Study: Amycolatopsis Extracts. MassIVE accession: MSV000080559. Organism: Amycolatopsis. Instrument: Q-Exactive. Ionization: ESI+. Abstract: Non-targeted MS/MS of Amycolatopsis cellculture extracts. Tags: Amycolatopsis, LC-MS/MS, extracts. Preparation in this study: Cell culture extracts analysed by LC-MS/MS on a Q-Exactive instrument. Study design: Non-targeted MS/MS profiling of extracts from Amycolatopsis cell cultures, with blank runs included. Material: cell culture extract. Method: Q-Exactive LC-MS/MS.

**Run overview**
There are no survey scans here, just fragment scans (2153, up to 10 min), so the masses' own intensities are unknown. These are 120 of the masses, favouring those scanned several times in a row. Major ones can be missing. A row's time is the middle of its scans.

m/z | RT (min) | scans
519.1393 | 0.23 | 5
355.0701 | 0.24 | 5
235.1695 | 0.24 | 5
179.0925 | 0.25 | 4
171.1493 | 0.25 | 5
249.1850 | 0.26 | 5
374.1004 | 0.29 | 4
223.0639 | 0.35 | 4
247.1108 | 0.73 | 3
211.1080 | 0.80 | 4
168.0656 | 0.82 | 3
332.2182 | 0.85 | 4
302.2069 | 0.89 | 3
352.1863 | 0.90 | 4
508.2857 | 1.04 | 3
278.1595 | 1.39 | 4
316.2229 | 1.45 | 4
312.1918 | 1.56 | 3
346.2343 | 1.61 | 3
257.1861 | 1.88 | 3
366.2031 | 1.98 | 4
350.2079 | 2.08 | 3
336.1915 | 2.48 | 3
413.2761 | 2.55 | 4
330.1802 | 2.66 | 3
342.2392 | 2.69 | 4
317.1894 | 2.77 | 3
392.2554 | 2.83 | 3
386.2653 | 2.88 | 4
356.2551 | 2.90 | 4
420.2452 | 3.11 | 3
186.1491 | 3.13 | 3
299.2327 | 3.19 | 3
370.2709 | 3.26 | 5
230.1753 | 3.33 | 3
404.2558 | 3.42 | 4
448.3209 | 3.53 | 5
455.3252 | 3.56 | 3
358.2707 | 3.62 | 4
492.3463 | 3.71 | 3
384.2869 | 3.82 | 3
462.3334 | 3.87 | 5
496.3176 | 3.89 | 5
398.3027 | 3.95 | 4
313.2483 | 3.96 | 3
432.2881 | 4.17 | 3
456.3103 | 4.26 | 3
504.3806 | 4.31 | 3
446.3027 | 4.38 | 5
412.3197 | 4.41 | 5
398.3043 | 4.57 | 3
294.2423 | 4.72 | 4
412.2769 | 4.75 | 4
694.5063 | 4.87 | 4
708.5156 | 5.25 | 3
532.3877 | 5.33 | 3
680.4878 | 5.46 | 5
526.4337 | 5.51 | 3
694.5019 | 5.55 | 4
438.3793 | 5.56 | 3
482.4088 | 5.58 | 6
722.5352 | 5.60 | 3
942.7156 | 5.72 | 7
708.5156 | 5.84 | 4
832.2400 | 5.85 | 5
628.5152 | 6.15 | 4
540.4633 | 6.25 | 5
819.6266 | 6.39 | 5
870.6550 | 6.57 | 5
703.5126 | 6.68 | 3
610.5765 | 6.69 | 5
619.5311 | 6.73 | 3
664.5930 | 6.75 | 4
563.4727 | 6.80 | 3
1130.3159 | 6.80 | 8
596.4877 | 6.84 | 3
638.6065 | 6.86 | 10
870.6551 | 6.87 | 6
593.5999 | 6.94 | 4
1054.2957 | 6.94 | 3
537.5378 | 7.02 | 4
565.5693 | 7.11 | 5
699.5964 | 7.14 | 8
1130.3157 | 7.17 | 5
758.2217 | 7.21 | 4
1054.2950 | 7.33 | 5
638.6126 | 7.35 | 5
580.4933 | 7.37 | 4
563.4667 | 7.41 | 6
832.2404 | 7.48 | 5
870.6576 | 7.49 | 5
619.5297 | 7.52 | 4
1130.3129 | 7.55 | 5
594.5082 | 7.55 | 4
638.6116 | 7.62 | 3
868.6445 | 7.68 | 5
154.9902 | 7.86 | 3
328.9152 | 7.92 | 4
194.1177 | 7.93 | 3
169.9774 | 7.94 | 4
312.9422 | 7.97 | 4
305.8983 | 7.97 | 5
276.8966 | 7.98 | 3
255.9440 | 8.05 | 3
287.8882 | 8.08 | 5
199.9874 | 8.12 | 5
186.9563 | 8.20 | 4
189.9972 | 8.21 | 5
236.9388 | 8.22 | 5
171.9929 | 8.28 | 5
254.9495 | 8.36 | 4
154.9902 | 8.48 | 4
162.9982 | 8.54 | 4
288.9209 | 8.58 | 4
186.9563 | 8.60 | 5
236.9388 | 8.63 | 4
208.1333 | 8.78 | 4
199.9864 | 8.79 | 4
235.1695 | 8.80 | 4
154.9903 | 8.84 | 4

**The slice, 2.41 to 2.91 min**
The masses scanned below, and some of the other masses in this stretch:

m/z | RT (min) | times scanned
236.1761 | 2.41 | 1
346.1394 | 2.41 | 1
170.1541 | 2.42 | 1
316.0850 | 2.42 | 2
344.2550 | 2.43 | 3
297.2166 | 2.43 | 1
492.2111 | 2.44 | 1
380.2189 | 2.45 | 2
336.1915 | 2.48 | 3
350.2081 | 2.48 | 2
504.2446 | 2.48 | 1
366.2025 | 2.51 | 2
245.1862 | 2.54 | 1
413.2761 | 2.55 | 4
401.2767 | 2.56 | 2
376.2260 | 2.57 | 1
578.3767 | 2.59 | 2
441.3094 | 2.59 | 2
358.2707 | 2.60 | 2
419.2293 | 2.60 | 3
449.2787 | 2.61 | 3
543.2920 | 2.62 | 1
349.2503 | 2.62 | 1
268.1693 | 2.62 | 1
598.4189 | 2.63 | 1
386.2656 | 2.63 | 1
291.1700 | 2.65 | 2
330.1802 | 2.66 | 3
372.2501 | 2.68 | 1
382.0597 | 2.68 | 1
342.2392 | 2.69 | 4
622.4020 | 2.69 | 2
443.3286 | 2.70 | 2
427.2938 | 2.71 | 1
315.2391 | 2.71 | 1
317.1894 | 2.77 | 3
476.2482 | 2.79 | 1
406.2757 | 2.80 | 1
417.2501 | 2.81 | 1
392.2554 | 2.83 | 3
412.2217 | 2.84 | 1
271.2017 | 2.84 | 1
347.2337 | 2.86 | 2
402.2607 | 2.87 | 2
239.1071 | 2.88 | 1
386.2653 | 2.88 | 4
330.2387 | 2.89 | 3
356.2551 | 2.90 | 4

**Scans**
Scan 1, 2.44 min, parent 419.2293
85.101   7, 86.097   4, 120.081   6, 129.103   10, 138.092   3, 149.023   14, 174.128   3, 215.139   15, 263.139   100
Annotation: Likely formula C21H30N4O5 ([M+H]+, ion C21H31N4O5+). (p = 0.72).
Annotated peaks:
- m/z 85.101 C6H13+
- m/z 120.081 C8H10N+
- m/z 129.103 C6H13N2O+
- m/z 149.023 C8H5O3+
- m/z 215.139 C10H19N2O3+
- m/z 263.139 C14H19N2O3+
Ranked candidates for C21H30N4O5 [M+H]+:
- CC(C)C(NC(=O)CN)C(=O)N1CCCC1C(=O)NC(Cc1ccccc1)C(=O)O (in silico) 0.06
- CCCC(NC(=O)CN)C(=O)N1CCCC1C(=O)NC(Cc1ccccc1)C(=O)O (in silico) 0.04
- CCC(C)C(NC(N)=O)C(=O)NC(Cc1ccccc1)C(=O)N1CCCC1C(=O)O (in silico) 0.03
- other 0.87

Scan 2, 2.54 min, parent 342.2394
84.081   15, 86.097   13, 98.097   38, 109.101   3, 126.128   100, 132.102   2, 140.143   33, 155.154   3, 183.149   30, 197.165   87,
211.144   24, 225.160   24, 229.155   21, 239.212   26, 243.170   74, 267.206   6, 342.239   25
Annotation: Likely formula C17H31N3O4 ([M+H]+, ion C17H32N3O4+). (p = 0.74).
Annotated peaks:
- m/z 84.081 C5H10N+
- m/z 86.097 C5H12N+
- m/z 98.097 C6H12N+
- m/z 126.128 C8H16N+
- m/z 140.143 C9H18N+
- m/z 183.149 C10H19N2O+
- m/z 197.165 C11H21N2O+
- m/z 211.144 C11H19N2O2+
- m/z 225.160 C12H21N2O2+
- m/z 229.155 C11H21N2O3+
- m/z 239.212 C14H27N2O+
- m/z 243.170 C12H23N2O3+ (loss of C5H9NO)
- m/z 267.206 C15H27N2O2+ (loss of C2H5NO2)
- m/z 342.239 C17H32N3O4+ precursor

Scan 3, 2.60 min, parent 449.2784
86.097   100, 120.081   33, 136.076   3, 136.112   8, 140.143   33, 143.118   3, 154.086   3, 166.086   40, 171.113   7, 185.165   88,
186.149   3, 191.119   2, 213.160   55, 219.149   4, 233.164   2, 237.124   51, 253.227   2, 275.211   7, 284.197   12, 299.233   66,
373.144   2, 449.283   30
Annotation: Likely formula C23H36N4O5 ([M+H]+, ion C23H37N4O5+). (p = 0.96). Class: Polypeptides.
Annotated peaks:
- m/z 86.097 C5H12N+
- m/z 120.081 C8H10N+
- m/z 136.112 C9H14N+
- m/z 140.143 C9H18N+
- m/z 166.086 C9H12NO2+
- m/z 171.113 C8H15N2O2+
- m/z 185.165 C10H21N2O+
- m/z 213.160 C11H21N2O2+
- m/z 219.149 C13H19N2O+
- m/z 237.124 C12H17N2O3+
- m/z 275.211 C17H27N2O+
- m/z 284.197 C14H26N3O3+
- m/z 299.233 C16H31N2O3+

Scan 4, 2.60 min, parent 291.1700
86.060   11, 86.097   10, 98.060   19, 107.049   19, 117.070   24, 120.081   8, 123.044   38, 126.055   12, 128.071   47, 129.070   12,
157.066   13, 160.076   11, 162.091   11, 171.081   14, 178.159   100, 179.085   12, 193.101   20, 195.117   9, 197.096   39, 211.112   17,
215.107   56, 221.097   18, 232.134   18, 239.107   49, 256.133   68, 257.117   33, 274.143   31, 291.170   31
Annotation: Tentative composition C16H23N2O3+. (p = 0.82).
Annotated peaks:
- m/z 86.060 C4H8NO+
- m/z 86.097 C5H12N+
- m/z 98.060 C5H8NO+
- m/z 107.049 C7H7O+
- m/z 117.070 C9H9+
- m/z 120.081 C8H10N+
- m/z 123.044 C7H7O2+
- m/z 126.055 C6H8NO2+
- m/z 128.071 C6H10NO2+
- m/z 129.070 C10H9+
- m/z 157.066 C11H9O+
- m/z 160.076 C10H10NO+
- m/z 162.091 C10H12NO+
- m/z 171.081 C12H11O+
- m/z 178.159 C12H20N+
- m/z 179.085 C14H11+
- m/z 193.101 C15H13+
- m/z 195.117 C15H15+
- m/z 197.096 C14H13O+
- m/z 211.112 C15H15O+
- m/z 215.107 C14H15O2+ (loss of C2H8N2O)
- m/z 232.134 C14H18NO2+ (loss of C2H5NO)
- m/z 256.133 C16H18NO2+ (loss of H2O + NH3)
- m/z 274.143 C16H20NO3+ (loss of NH3)
- m/z 291.170 C16H23N2O3+ precursor

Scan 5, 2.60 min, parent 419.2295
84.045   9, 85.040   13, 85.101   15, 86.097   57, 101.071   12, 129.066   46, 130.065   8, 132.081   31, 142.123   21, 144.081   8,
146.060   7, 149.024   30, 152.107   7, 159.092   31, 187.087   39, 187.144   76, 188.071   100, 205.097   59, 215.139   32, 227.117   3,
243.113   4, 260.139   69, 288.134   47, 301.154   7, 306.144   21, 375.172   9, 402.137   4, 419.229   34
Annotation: [M+H]+ of C21H30N4O5; a weak lead is CCC(C)C(N)C(=O)NC(C(=O)NC(Cc1c[nH]c2ccccc12)C(=O)O)C(C)O or something close to it. (p = 0.52). Class: Polypeptides.
Annotated peaks:
- m/z 84.045 C4H6NO+
- m/z 85.040 C3H5N2O+
- m/z 85.101 C6H13+
- m/z 86.097 C5H12N+
- m/z 101.071 C4H9N2O+
- m/z 129.066 C5H9N2O2+
- m/z 130.065 C9H8N+
- m/z 132.081 C9H10N+
- m/z 142.123 C8H16NO+
- m/z 144.081 C10H10N+
- m/z 146.060 C9H8NO+
- m/z 149.024 C8H5O3+
- m/z 152.107 C9H14NO+
- m/z 159.092 C10H11N2+
- m/z 187.087 C11H11N2O+
- m/z 187.144 C9H19N2O2+
- m/z 188.071 C11H10NO2+
- m/z 205.097 C11H13N2O2+
- m/z 215.139 C10H19N2O3+
- m/z 260.139 C14H18N3O2+
- m/z 288.134 C15H18N3O3+
- m/z 301.154 C17H21N2O3+
- m/z 306.144 C15H20N3O4+
- m/z 419.229 C21H31N4O5+ precursor

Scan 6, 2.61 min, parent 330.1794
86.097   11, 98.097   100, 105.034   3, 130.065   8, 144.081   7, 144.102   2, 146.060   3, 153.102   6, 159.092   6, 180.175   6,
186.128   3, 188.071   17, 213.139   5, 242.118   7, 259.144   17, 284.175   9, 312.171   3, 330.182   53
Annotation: Likely formula C18H23N3O3 ([M+H]+, ion C18H24N3O3+). This scan alone may not settle the call. (p = 0.88).
Annotated peaks:
- m/z 86.097 C5H12N+
- m/z 98.097 C6H12N+
- m/z 130.065 C9H8N+
- m/z 144.081 C10H10N+
- m/z 153.102 C8H13N2O+
- m/z 159.092 C10H11N2+
- m/z 188.071 C11H10NO2+
- m/z 213.139 C14H17N2+
- m/z 242.118 C15H16NO2+ (loss of C3H8N2O)
- m/z 259.144 C15H19N2O2+ (loss of C3H5NO)
- m/z 284.175 C17H22N3O+ (loss of CH2O2)
- m/z 330.182 C18H24N3O3+ precursor

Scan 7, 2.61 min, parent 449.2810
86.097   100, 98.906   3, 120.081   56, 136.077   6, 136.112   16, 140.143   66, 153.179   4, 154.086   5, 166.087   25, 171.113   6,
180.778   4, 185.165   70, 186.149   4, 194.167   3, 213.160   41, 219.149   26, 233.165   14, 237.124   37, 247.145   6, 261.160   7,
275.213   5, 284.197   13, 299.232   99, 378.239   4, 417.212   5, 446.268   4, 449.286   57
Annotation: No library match. Formula candidates: C28H37N2O3+, score 0.27. Small ions: 140.143 C9H18N+, 136.112 C9H14N+, 136.077 C8H10NO+, 120.081 C8H10N+, 86.097 C5H12N+.

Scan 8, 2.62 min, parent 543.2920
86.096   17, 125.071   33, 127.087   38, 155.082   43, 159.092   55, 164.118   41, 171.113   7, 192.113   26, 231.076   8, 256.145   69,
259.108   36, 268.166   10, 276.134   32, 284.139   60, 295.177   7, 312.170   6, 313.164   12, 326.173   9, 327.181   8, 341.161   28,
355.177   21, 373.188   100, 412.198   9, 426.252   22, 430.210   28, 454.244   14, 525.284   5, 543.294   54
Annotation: Tentative composition C27H39N6O6+. (p = 0.84).
Annotated peaks:
- m/z 86.096 C5H12N+
- m/z 125.071 C6H9N2O+
- m/z 127.087 C6H11N2O+
- m/z 155.082 C7H11N2O2+
- m/z 159.092 C10H11N2+
- m/z 164.118 C9H14N3+
- m/z 171.113 C8H15N2O2+
- m/z 192.113 C10H14N3O+
- m/z 231.076 C12H11N2O3+
- m/z 256.145 C15H18N3O+
- m/z 259.108 C14H15N2O3+
- m/z 268.166 C13H22N3O3+
- m/z 276.134 C14H18N3O3+
- m/z 284.139 C16H18N3O2+
- m/z 295.177 C14H23N4O3+
- m/z 312.170 C18H22N3O2+
- m/z 341.161 C18H21N4O3+
- m/z 355.177 C19H23N4O3+
- m/z 373.188 C19H25N4O4+
- m/z 412.198 C21H26N5O4+
- m/z 426.252 C23H32N5O3+
- m/z 454.244 C24H32N5O4+ (loss of C3H7NO2)
- m/z 525.284 C27H37N6O5+ (loss of H2O)
- m/z 543.294 C27H39N6O6+ precursor

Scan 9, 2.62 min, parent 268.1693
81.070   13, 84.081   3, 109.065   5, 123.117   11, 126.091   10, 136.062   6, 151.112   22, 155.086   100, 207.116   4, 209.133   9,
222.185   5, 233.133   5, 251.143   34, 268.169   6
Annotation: The ion is C18H22NO+. (p = 0.97).
Annotated peaks:
- m/z 81.070 C6H9+
- m/z 109.065 C7H9O+
- m/z 123.117 C9H15+
- m/z 126.091 C7H12NO+
- m/z 151.112 C10H15O+
- m/z 155.086 C12H11+
- m/z 207.116 C16H15+ (loss of C2H7NO)
- m/z 209.133 C16H17+ (loss of C2H5NO)
- m/z 233.133 C18H17+ (loss of H2O + NH3)
- m/z 251.143 C18H19O+ (loss of NH3)
- m/z 268.169 C18H22NO+ precursor

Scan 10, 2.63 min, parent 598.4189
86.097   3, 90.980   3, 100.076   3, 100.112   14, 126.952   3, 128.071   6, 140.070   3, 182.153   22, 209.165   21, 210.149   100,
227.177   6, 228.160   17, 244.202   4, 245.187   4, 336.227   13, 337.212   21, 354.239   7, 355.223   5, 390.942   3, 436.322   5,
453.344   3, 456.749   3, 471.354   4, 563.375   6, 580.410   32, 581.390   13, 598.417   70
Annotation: Likely formula C30H55N5O7 ([M+H]+, ion C30H56N5O7+). (p = 0.89).
Annotated peaks:
- m/z 100.112 C6H14N+
- m/z 128.071 C6H10NO2+
- m/z 182.153 C11H20NO+
- m/z 209.165 C12H21N2O+
- m/z 210.149 C12H20NO2+
- m/z 227.177 C12H23N2O2+
- m/z 228.160 C12H22NO3+
- m/z 244.202 C12H26N3O2+
- m/z 245.187 C12H25N2O3+
- m/z 336.227 C18H30N3O3+
- m/z 337.212 C18H29N2O4+
- m/z 354.239 C18H32N3O4+
- m/z 355.223 C18H31N2O5+
- m/z 471.354 C24H47N4O5+
- m/z 580.410 C30H54N5O6+ (loss of H2O)
- m/z 581.390 C30H53N4O7+ (loss of NH3)
- m/z 598.417 C30H56N5O7+ precursor

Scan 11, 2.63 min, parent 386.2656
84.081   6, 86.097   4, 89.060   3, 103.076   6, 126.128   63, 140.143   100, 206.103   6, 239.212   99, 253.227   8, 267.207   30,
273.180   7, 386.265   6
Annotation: Likely formula C19H35N3O5 ([M+H]+, ion C19H36N3O5+). (p = 0.86).
Annotated peaks:
- m/z 84.081 C5H10N+
- m/z 86.097 C5H12N+
- m/z 103.076 C5H11O2+
- m/z 126.128 C8H16N+
- m/z 140.143 C9H18N+
- m/z 206.103 C8H16NO5+
- m/z 239.212 C14H27N2O+
- m/z 253.227 C15H29N2O+
- m/z 267.207 C15H27N2O2+
- m/z 273.180 C13H25N2O4+
- m/z 386.265 C19H36N3O5+ precursor

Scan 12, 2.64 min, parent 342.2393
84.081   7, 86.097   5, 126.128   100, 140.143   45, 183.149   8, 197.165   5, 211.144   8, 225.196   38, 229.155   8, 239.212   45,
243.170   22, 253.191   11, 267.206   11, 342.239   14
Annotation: Likely formula C17H31N3O4 ([M+H]+, ion C17H32N3O4+). (p = 0.76).
Annotated peaks:
- m/z 84.081 C5H10N+
- m/z 86.097 C5H12N+
- m/z 126.128 C8H16N+
- m/z 140.143 C9H18N+
- m/z 183.149 C10H19N2O+
- m/z 197.165 C11H21N2O+
- m/z 211.144 C11H19N2O2+
- m/z 225.196 C13H25N2O+
- m/z 229.155 C11H21N2O3+
- m/z 239.212 C14H27N2O+
- m/z 243.170 C12H23N2O3+ (loss of C5H9NO)
- m/z 253.191 C14H25N2O2+ (loss of C3H7NO2)
- m/z 267.206 C15H27N2O2+ (loss of C2H5NO2)
- m/z 342.239 C17H32N3O4+ precursor

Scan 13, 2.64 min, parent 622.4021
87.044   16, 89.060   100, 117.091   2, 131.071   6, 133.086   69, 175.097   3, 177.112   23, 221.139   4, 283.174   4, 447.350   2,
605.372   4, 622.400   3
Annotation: Likely formula C27H56O14 ([M+NH4]+, ion C27H60NO14+). (p = 0.95). Class: Organooxygen compounds.
Annotated peaks:
- m/z 87.044 C4H7O2+
- m/z 89.060 C4H9O2+
- m/z 131.071 C6H11O3+
- m/z 133.086 C6H13O3+
- m/z 177.112 C8H17O4+
- m/z 221.139 C10H21O5+
- m/z 605.372 C27H57O14+ (loss of NH3)
- m/z 622.400 C27H60NO14+ precursor

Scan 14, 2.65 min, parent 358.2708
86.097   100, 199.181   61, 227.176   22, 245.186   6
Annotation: Likely formula C18H35N3O4 ([M+H]+, ion C18H36N3O4+). (p = 0.99).
Annotated peaks:
- m/z 86.097 C5H12N+
- m/z 199.181 C11H23N2O+
- m/z 227.176 C12H23N2O2+
- m/z 245.186 C12H25N2O3+
Ranked candidates for C18H35N3O4 [M+H]+:
- Leu-leu-leu, CC(C)CC(N)C(=O)NC(CC(C)C)C(=O)NC(CC(C)C)C(=O)O 0.15
- Ile-Ile-Ile, CCC(C)C(N)C(=O)NC(C(=O)NC(C(=O)O)C(C)CC)C(C)CC 0.04
- other 0.81

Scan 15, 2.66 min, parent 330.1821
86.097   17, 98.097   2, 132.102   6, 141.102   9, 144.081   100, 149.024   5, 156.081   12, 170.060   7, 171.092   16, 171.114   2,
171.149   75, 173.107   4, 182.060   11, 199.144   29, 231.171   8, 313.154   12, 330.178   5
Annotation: Likely formula C18H23N3O3 ([M+H]+, ion C18H24N3O3+). (p = 0.93). Class: Carboxylic acids and derivatives.
Annotated peaks:
- m/z 86.097 C5H12N+
- m/z 132.102 C6H14NO2+
- m/z 141.102 C7H13N2O+
- m/z 144.081 C10H10N+
- m/z 149.024 C8H5O3+
- m/z 156.081 C11H10N+
- m/z 170.060 C11H8NO+
- m/z 171.092 C11H11N2+
- m/z 171.149 C9H19N2O+
- m/z 173.107 C11H13N2+
- m/z 182.060 C12H8NO+
- m/z 199.144 C10H19N2O2+
- m/z 313.154 C18H21N2O3+ (loss of NH3)
- m/z 330.178 C18H24N3O3+ precursor
Ranked candidates for C18H23N3O3 [M+H]+:
- CC(C)CC(NC(=O)C1Cc2c([nH]c3ccccc23)CN1)C(=O)O (in silico) 0.10
- CCC(C)C(NC(=O)C1Cc2c([nH]c3ccccc23)CN1)C(=O)O (in silico) 0.03
- other 0.87

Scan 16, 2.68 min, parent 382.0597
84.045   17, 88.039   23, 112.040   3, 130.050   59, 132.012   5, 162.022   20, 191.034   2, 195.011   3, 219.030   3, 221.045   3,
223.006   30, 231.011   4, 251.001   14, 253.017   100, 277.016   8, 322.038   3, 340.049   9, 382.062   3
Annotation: Tentative composition C16H16NO8S+. (p = 0.84). Class: Carboxylic acids and derivatives.
Annotated peaks:
- m/z 84.045 C4H6NO+
- m/z 88.039 C3H6NO2+
- m/z 130.050 C5H8NO3+
- m/z 132.012 C4H6NO2S+
- m/z 162.022 C5H8NO3S+
- m/z 223.006 C10H7O4S+
- m/z 231.011 C12H7O3S+
- m/z 251.001 C11H7O5S+
- m/z 253.017 C11H9O5S+
- m/z 277.016 C13H9O5S+
- m/z 340.049 C14H14NO7S+ (loss of C2H2O)
- m/z 382.062 C16H16NO8S+ precursor

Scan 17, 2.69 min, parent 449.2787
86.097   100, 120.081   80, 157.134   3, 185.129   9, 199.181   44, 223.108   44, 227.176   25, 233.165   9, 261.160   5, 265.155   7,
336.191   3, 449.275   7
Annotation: Likely formula C23H36N4O5 ([M+H]+, ion C23H37N4O5+). (p = 0.97). Class: Polypeptides.
Annotated peaks:
- m/z 86.097 C5H12N+
- m/z 120.081 C8H10N+
- m/z 185.129 C9H17N2O2+
- m/z 199.181 C11H23N2O+
- m/z 223.108 C11H15N2O3+
- m/z 227.176 C12H23N2O2+
- m/z 233.165 C14H21N2O+
- m/z 261.160 C15H21N2O2+
- m/z 265.155 C14H21N2O3+
- m/z 449.275 C23H37N4O5+ precursor

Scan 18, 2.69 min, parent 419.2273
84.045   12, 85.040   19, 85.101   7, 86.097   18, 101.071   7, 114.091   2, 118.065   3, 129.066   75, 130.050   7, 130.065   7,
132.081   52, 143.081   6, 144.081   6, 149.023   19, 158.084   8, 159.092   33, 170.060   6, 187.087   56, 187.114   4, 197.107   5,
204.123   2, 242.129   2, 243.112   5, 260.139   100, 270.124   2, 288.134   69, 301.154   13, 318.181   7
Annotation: [M+H]+ of C21H30N4O5; a weak lead is CCC(C)C(NC(=O)C(Cc1c[nH]c2ccccc12)NC(=O)C(N)C(C)O)C(=O)O or something close to it. (p = 0.52). Class: Polypeptides.
Annotated peaks:
- m/z 84.045 C4H6NO+
- m/z 85.040 C3H5N2O+
- m/z 85.101 C6H13+
- m/z 86.097 C5H12N+
- m/z 101.071 C4H9N2O+
- m/z 129.066 C5H9N2O2+
- m/z 130.050 C5H8NO3+
- m/z 130.065 C9H8N+
- m/z 132.081 C9H10N+
- m/z 143.081 C6H11N2O2+
- m/z 144.081 C10H10N+
- m/z 149.023 C8H5O3+
- m/z 159.092 C10H11N2+
- m/z 170.060 C11H8NO+
- m/z 187.087 C11H11N2O+
- m/z 197.107 C13H13N2+
- m/z 243.112 C14H15N2O2+
- m/z 260.139 C14H18N3O2+
- m/z 288.134 C15H18N3O3+
- m/z 301.154 C17H21N2O3+
- m/z 318.181 C17H24N3O3+

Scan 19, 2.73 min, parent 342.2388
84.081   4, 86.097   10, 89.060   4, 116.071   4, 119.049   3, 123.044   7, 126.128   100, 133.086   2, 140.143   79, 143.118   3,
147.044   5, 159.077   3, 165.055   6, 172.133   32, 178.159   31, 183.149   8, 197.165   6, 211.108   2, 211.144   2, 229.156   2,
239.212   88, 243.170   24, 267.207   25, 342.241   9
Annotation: Likely formula C17H31N3O4 ([M+H]+, ion C17H32N3O4+). (p = 0.74).
Annotated peaks:
- m/z 84.081 C5H10N+
- m/z 86.097 C5H12N+
- m/z 123.044 C7H7O2+
- m/z 126.128 C8H16N+
- m/z 140.143 C9H18N+
- m/z 147.044 C9H7O2+
- m/z 165.055 C9H9O3+
- m/z 172.133 C9H18NO2+
- m/z 178.159 C12H20N+
- m/z 183.149 C10H19N2O+
- m/z 197.165 C11H21N2O+
- m/z 239.212 C14H27N2O+
- m/z 243.170 C12H23N2O3+ (loss of C5H9NO)
- m/z 267.207 C15H27N2O2+ (loss of C2H5NO2)
- m/z 342.241 C17H32N3O4+ precursor

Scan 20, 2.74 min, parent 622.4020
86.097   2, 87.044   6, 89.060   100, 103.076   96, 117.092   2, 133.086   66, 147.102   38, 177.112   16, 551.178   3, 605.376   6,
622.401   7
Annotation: [M+NH4]+ of C27H56O14; best candidate, uncertain: COCCOCCOCCOCCOCCOCCOCCOCCOCCOCCOCCOCCOCCO. (p = 0.64). Class: Organooxygen compounds.
Annotated peaks:
- m/z 87.044 C4H7O2+
- m/z 89.060 C4H9O2+
- m/z 103.076 C5H11O2+
- m/z 133.086 C6H13O3+
- m/z 147.102 C7H15O3+
- m/z 177.112 C8H17O4+
- m/z 605.376 C27H57O14+ (loss of NH3)
- m/z 622.401 C27H60NO14+ precursor
Ranked candidates for C27H56O14 [M+NH4]+:
- COCCOCCOCCOCCOCCOCCOCCOCCOCCOCCOCCOCCOCCO 0.64
- other 0.36

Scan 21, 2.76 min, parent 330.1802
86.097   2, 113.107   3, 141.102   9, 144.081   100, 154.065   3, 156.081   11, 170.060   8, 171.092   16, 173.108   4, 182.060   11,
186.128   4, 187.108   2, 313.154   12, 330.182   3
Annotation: Likely formula C18H23N3O3 ([M+H]+, ion C18H24N3O3+). (p = 1.00). Class: Carboxylic acids and derivatives.
Annotated peaks:
- m/z 141.102 C7H13N2O+
- m/z 144.081 C10H10N+
- m/z 156.081 C11H10N+
- m/z 170.060 C11H8NO+
- m/z 171.092 C11H11N2+
- m/z 173.108 C11H13N2+
- m/z 182.060 C12H8NO+
- m/z 313.154 C18H21N2O3+ (loss of NH3)
- m/z 330.182 C18H24N3O3+ precursor
Ranked candidates for C18H23N3O3 [M+H]+:
- CC(C)CC(NC(=O)C1Cc2c([nH]c3ccccc23)CN1)C(=O)O (in silico) 0.10
- CCC(C)C(NC(=O)C1Cc2c([nH]c3ccccc23)CN1)C(=O)O (in silico) 0.03
- other 0.87

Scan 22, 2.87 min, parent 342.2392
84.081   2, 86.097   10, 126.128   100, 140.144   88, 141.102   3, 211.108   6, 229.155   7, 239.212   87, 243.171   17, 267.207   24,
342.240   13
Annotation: Likely formula C17H31N3O4 ([M+H]+, ion C17H32N3O4+). (p = 0.76).
Annotated peaks:
- m/z 86.097 C5H12N+
- m/z 126.128 C8H16N+
- m/z 140.144 C9H18N+
- m/z 211.108 C10H15N2O3+
- m/z 229.155 C11H21N2O3+
- m/z 239.212 C14H27N2O+
- m/z 243.171 C12H23N2O3+ (loss of C5H9NO)
- m/z 267.207 C15H27N2O2+ (loss of C2H5NO2)
- m/z 342.240 C17H32N3O4+ precursor

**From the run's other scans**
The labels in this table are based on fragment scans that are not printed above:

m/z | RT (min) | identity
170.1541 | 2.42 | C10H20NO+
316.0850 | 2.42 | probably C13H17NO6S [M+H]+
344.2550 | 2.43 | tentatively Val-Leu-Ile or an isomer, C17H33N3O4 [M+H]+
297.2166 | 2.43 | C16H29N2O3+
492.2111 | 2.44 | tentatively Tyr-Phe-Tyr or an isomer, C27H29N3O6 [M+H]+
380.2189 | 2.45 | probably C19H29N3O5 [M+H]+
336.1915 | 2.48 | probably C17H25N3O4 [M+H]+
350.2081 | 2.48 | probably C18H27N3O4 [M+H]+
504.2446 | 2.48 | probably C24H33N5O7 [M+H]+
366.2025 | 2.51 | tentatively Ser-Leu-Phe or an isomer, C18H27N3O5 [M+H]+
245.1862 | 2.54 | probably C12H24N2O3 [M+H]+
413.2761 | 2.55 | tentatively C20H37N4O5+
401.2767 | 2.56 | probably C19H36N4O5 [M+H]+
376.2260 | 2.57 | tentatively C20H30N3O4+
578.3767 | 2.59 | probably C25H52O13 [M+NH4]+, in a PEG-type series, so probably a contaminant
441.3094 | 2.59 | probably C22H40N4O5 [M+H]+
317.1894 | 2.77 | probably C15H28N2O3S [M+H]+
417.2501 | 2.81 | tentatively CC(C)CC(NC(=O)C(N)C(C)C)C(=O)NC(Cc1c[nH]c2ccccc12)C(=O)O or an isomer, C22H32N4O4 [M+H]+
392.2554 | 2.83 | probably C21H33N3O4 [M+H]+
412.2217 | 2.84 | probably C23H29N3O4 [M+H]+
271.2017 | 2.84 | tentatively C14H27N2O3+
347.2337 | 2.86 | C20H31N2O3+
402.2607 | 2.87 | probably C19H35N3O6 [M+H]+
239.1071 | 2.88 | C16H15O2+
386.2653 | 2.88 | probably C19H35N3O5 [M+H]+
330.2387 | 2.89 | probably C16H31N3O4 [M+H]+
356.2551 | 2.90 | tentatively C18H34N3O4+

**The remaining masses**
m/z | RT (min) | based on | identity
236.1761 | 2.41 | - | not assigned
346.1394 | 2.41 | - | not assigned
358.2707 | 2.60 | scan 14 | probably C18H35N3O4 [M+H]+
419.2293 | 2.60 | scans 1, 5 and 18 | tentatively CCC(C)C(N)C(=O)NC(C(=O)NC(Cc1c[nH]c2ccccc12)C(=O)O)C(C)O or an isomer, C21H30N4O5 [M+H]+
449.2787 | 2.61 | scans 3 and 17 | probably C23H36N4O5 [M+H]+
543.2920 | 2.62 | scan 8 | tentatively C27H39N6O6+
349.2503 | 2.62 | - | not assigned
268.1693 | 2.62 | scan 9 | C18H22NO+
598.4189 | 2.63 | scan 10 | probably C30H55N5O7 [M+H]+
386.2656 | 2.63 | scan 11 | probably C19H35N3O5 [M+H]+
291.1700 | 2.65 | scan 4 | tentatively C16H23N2O3+
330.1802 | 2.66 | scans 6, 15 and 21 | probably C18H23N3O3 [M+H]+
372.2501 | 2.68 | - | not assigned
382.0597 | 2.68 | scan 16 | tentatively C16H16NO8S+
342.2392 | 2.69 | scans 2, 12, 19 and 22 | probably C17H31N3O4 [M+H]+
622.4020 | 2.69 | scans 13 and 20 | tentatively COCCOCCOCCOCCOCCOCCOCCOCCOCCOCCOCCOCCOCCO, C27H56O14 [M+NH4]+, usually a lab contaminant
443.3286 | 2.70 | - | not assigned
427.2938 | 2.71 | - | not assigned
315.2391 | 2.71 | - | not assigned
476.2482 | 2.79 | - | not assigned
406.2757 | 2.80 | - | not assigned